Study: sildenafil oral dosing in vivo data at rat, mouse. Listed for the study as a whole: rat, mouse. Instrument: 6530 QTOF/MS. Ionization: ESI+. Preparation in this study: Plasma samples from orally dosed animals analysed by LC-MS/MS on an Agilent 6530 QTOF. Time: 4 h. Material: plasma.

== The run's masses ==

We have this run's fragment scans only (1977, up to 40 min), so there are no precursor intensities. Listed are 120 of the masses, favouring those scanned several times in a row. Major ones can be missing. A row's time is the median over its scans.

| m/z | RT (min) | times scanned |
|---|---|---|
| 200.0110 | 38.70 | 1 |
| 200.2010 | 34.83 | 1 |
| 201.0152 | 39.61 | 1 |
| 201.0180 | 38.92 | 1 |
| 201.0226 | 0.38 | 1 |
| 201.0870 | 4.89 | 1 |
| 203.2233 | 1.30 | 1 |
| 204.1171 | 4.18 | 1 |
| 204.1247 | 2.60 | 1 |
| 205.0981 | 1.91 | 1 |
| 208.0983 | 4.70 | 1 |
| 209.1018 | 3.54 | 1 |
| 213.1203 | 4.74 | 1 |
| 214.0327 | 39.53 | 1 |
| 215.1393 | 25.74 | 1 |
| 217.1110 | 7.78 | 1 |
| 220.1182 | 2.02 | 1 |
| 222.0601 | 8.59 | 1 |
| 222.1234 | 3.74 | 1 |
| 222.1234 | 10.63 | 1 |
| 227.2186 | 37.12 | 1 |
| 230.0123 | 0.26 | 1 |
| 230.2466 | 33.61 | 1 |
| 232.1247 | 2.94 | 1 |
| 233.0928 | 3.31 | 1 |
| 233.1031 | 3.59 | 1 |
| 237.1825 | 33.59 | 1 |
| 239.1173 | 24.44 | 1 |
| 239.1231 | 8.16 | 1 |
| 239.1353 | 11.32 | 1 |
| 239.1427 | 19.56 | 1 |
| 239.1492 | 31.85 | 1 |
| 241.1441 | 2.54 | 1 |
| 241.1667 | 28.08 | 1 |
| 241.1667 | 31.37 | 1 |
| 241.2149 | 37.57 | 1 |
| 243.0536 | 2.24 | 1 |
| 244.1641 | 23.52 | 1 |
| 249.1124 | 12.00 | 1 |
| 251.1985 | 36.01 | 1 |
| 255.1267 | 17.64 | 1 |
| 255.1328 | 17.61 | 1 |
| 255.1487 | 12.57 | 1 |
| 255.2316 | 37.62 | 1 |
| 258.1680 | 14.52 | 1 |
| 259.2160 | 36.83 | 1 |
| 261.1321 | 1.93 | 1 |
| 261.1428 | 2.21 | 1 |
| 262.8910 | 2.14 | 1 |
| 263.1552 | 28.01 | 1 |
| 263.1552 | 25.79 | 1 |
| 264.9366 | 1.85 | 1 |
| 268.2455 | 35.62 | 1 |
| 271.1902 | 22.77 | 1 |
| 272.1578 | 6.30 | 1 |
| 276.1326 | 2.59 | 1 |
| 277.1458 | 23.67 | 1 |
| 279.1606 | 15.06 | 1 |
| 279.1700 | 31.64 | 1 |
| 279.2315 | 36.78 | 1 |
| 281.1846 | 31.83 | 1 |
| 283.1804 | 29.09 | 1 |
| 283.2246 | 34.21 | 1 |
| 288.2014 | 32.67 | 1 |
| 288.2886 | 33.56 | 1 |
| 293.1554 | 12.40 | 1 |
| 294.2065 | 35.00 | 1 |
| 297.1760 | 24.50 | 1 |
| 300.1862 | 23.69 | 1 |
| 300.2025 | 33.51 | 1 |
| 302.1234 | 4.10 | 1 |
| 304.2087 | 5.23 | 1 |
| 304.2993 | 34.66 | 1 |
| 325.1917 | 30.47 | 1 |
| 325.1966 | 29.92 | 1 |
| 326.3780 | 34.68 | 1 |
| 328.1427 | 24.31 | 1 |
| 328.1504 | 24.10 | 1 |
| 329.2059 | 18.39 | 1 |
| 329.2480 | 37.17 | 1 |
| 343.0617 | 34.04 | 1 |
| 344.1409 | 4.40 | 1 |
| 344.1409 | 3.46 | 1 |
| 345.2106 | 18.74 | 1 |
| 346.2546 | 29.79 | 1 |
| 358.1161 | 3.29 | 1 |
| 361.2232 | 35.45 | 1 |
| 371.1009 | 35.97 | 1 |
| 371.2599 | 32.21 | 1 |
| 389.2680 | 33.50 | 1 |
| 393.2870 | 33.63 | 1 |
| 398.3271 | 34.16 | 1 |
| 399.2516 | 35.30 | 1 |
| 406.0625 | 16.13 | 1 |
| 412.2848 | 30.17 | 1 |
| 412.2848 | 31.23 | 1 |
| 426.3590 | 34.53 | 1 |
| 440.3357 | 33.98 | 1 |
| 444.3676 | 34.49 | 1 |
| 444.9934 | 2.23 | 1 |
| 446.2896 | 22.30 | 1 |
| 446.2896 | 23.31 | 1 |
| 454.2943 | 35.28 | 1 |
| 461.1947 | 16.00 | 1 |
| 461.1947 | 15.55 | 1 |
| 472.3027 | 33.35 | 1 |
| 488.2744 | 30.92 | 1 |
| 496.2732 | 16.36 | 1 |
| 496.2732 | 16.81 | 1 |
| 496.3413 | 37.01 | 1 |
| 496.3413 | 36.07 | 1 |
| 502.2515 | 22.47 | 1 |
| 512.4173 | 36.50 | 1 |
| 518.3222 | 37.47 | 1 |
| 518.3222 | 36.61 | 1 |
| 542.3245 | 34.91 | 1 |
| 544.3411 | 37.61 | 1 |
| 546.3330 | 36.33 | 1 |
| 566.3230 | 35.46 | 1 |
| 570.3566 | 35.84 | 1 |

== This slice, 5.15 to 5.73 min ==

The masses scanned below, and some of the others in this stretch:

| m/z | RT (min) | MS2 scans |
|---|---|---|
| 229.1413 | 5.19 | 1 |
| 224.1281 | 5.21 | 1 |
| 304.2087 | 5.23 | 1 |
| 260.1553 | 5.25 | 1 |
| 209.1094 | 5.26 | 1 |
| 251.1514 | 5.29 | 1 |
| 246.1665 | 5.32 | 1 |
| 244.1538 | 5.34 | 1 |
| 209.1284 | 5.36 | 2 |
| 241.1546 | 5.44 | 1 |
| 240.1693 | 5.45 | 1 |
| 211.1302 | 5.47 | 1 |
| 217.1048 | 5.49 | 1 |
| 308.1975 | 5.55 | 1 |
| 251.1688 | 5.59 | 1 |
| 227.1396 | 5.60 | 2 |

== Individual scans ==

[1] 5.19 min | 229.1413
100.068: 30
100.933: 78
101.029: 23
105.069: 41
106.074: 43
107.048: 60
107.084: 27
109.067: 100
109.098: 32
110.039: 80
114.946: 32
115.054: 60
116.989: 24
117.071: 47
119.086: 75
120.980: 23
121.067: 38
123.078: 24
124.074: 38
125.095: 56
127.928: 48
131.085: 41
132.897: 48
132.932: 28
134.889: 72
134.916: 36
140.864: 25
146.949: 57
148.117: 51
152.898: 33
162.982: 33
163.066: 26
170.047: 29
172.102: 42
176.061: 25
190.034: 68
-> Formula: undetermined. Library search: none.

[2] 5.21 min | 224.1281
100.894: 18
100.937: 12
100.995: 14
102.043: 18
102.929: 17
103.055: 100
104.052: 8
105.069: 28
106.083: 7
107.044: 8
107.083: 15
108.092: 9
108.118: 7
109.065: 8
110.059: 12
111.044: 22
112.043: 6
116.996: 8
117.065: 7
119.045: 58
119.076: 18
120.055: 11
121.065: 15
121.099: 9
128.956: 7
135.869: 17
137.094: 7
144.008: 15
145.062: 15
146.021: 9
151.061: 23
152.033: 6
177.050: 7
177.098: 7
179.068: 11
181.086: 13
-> The ion is C12H18NO3+. Much of the strong signal is not assigned to this ion.

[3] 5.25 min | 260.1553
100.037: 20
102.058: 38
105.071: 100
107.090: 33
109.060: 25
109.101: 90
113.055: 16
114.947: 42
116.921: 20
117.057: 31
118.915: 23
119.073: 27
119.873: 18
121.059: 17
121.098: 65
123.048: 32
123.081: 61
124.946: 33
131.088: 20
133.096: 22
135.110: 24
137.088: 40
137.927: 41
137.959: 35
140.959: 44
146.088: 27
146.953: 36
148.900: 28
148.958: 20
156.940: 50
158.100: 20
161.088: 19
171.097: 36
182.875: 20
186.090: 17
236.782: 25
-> Formula: undetermined. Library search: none.

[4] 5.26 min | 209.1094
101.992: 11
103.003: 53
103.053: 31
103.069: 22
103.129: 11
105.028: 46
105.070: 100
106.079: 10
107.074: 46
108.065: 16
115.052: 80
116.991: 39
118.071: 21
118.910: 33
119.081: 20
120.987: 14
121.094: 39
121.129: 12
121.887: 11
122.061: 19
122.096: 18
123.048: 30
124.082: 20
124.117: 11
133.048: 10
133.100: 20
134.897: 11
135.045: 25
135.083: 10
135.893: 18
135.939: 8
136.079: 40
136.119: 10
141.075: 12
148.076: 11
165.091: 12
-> Small ions: 105.070 C8H9+. Formula: undetermined. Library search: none.

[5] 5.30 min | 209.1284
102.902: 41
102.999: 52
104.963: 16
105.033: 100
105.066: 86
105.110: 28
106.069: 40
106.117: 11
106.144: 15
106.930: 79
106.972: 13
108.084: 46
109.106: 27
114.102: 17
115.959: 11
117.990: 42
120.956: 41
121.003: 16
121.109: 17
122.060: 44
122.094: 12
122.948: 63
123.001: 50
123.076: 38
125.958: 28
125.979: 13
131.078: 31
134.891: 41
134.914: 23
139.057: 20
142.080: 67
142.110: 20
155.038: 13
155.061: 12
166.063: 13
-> Ion formula probably C11H17N2O2+. Much of the strong signal is not assigned to this ion.

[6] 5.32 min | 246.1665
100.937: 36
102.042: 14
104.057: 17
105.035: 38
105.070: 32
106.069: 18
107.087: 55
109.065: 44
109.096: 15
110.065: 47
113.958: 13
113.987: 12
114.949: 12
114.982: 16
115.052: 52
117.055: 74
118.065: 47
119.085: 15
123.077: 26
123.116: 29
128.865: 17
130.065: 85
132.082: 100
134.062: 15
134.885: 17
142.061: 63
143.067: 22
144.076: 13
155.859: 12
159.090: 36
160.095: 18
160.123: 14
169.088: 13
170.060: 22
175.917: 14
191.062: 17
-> Formula: undetermined. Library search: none.

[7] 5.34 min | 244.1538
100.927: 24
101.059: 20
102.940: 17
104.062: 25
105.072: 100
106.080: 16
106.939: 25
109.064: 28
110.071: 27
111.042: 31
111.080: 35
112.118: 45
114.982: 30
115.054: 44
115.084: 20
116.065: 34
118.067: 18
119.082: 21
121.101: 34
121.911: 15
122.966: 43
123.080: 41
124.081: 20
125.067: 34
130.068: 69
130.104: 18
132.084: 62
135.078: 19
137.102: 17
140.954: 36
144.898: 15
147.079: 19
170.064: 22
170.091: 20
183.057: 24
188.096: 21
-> Ion formula probably C12H22NO4+. This scan alone may not settle the call. Much of the strong signal is not assigned to this ion.

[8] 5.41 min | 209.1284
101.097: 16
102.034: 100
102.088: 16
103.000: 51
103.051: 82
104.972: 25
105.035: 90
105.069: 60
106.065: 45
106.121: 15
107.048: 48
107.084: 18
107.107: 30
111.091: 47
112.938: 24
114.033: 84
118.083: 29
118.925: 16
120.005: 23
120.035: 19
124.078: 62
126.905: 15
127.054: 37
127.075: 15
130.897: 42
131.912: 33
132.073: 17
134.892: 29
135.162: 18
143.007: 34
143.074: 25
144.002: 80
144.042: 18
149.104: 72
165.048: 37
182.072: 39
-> Ion formula probably C11H17N2O2+. Much of the strong signal is not assigned to this ion.

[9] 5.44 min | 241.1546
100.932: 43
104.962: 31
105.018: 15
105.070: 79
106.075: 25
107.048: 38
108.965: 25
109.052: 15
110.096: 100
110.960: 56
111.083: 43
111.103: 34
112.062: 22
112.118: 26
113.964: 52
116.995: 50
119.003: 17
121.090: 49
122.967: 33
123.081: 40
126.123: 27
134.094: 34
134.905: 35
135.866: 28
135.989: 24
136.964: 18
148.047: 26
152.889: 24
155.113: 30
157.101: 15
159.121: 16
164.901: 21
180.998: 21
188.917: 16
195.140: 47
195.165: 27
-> Ion formula probably C12H21N2O3+. This scan alone may not settle the call. Much of the strong signal is not assigned to this ion.

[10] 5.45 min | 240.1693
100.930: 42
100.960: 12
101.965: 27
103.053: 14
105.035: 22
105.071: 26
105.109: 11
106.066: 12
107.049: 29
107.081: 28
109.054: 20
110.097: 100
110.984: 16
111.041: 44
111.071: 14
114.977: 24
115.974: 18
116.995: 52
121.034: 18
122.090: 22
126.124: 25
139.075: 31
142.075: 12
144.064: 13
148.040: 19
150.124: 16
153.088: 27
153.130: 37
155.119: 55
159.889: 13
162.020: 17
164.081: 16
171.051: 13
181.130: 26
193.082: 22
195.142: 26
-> Small ions: 110.097 C7H12N+. Formula: undetermined. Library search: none.

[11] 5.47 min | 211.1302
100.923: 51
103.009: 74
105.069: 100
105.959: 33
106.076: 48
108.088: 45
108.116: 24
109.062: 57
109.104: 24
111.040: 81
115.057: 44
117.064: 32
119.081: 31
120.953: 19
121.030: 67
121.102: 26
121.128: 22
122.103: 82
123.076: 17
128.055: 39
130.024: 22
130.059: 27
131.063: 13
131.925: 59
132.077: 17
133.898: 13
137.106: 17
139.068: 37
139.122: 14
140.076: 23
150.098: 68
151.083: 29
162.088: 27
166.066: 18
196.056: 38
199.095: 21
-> Formula: undetermined. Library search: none.

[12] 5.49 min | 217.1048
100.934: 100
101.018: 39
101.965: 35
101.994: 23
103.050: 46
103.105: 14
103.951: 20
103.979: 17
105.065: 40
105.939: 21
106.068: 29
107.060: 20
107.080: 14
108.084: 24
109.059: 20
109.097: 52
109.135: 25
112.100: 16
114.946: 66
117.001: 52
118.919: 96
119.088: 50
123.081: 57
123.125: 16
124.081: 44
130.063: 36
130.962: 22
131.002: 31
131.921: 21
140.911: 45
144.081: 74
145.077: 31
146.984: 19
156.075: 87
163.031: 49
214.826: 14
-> Small ions: 107.080 C3H11N2O2+, 107.060 C6H7N2+. Formula: undetermined. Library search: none.

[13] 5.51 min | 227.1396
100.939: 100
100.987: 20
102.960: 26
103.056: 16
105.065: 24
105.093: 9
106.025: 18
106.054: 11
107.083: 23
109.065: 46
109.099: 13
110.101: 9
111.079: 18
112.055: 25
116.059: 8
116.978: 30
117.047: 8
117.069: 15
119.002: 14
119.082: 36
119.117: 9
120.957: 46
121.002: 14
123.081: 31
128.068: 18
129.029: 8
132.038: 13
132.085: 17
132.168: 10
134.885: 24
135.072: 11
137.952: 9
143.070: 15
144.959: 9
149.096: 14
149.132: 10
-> Small ions: 149.132 C11H17+, 105.065 C3H9N2O2+. Formula: undetermined. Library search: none.

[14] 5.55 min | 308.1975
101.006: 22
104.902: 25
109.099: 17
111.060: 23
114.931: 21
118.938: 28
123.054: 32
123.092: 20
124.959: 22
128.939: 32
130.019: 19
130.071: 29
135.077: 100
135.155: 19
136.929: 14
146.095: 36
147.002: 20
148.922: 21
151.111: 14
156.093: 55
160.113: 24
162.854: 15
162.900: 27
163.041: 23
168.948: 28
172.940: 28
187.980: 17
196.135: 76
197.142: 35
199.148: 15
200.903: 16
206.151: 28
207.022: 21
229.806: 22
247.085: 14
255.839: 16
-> Small ions: 160.113 C11H14N+. Formula: undetermined. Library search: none.

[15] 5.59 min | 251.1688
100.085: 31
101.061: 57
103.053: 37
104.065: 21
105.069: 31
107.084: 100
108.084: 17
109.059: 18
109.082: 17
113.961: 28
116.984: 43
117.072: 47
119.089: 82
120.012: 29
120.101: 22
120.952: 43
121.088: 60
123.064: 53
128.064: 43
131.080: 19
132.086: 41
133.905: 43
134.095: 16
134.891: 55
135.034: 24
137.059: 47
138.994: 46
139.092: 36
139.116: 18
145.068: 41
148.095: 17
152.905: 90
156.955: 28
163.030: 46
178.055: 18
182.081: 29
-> Small ions: 120.101 C5H14NO2+. Formula: undetermined. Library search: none.

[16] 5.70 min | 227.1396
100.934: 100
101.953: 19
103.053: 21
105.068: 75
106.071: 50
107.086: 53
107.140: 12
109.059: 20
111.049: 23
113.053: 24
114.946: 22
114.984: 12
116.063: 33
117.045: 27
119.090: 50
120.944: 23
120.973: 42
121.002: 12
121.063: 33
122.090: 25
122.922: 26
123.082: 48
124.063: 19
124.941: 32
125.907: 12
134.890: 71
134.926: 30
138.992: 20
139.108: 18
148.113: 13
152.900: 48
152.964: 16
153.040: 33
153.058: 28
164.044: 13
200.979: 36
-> Ion formula probably C11H19N2O3+. Much of the strong signal is not assigned to this ion.

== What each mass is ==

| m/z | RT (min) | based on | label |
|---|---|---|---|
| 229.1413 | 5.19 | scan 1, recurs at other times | unlabelled (perhaps background, or a peak's tail) |
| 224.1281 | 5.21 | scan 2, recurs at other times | probably C12H18NO3+ (the spectrum may be mixed) (perhaps background, or a peak's tail) |
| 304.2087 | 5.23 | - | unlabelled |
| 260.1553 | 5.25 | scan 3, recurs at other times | unlabelled (perhaps background, or a peak's tail) |
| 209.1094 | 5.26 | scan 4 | unlabelled |
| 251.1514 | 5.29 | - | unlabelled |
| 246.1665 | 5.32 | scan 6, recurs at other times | unlabelled (perhaps background, or a peak's tail) |
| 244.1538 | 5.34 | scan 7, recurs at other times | tentatively C12H22NO4+ (the spectrum may be mixed) (perhaps background, or a peak's tail) |
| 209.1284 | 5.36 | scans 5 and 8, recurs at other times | tentatively C11H17N2O2+ (the spectrum may be mixed) (perhaps background, or a peak's tail) |
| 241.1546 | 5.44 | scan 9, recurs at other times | tentatively C12H21N2O3+ (the spectrum may be mixed) (perhaps background, or a peak's tail) |
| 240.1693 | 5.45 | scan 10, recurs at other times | unlabelled (perhaps background, or a peak's tail) |
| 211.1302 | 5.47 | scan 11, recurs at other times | unlabelled (perhaps background, or a peak's tail) |
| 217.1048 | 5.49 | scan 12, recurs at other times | unlabelled (perhaps background, or a peak's tail) |
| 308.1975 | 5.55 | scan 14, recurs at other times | unlabelled (perhaps background, or a peak's tail) |
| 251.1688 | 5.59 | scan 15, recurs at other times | unlabelled (perhaps background, or a peak's tail) |
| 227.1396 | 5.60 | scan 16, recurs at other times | tentatively C11H19N2O3+ (the spectrum may be mixed) (perhaps background, or a peak's tail) |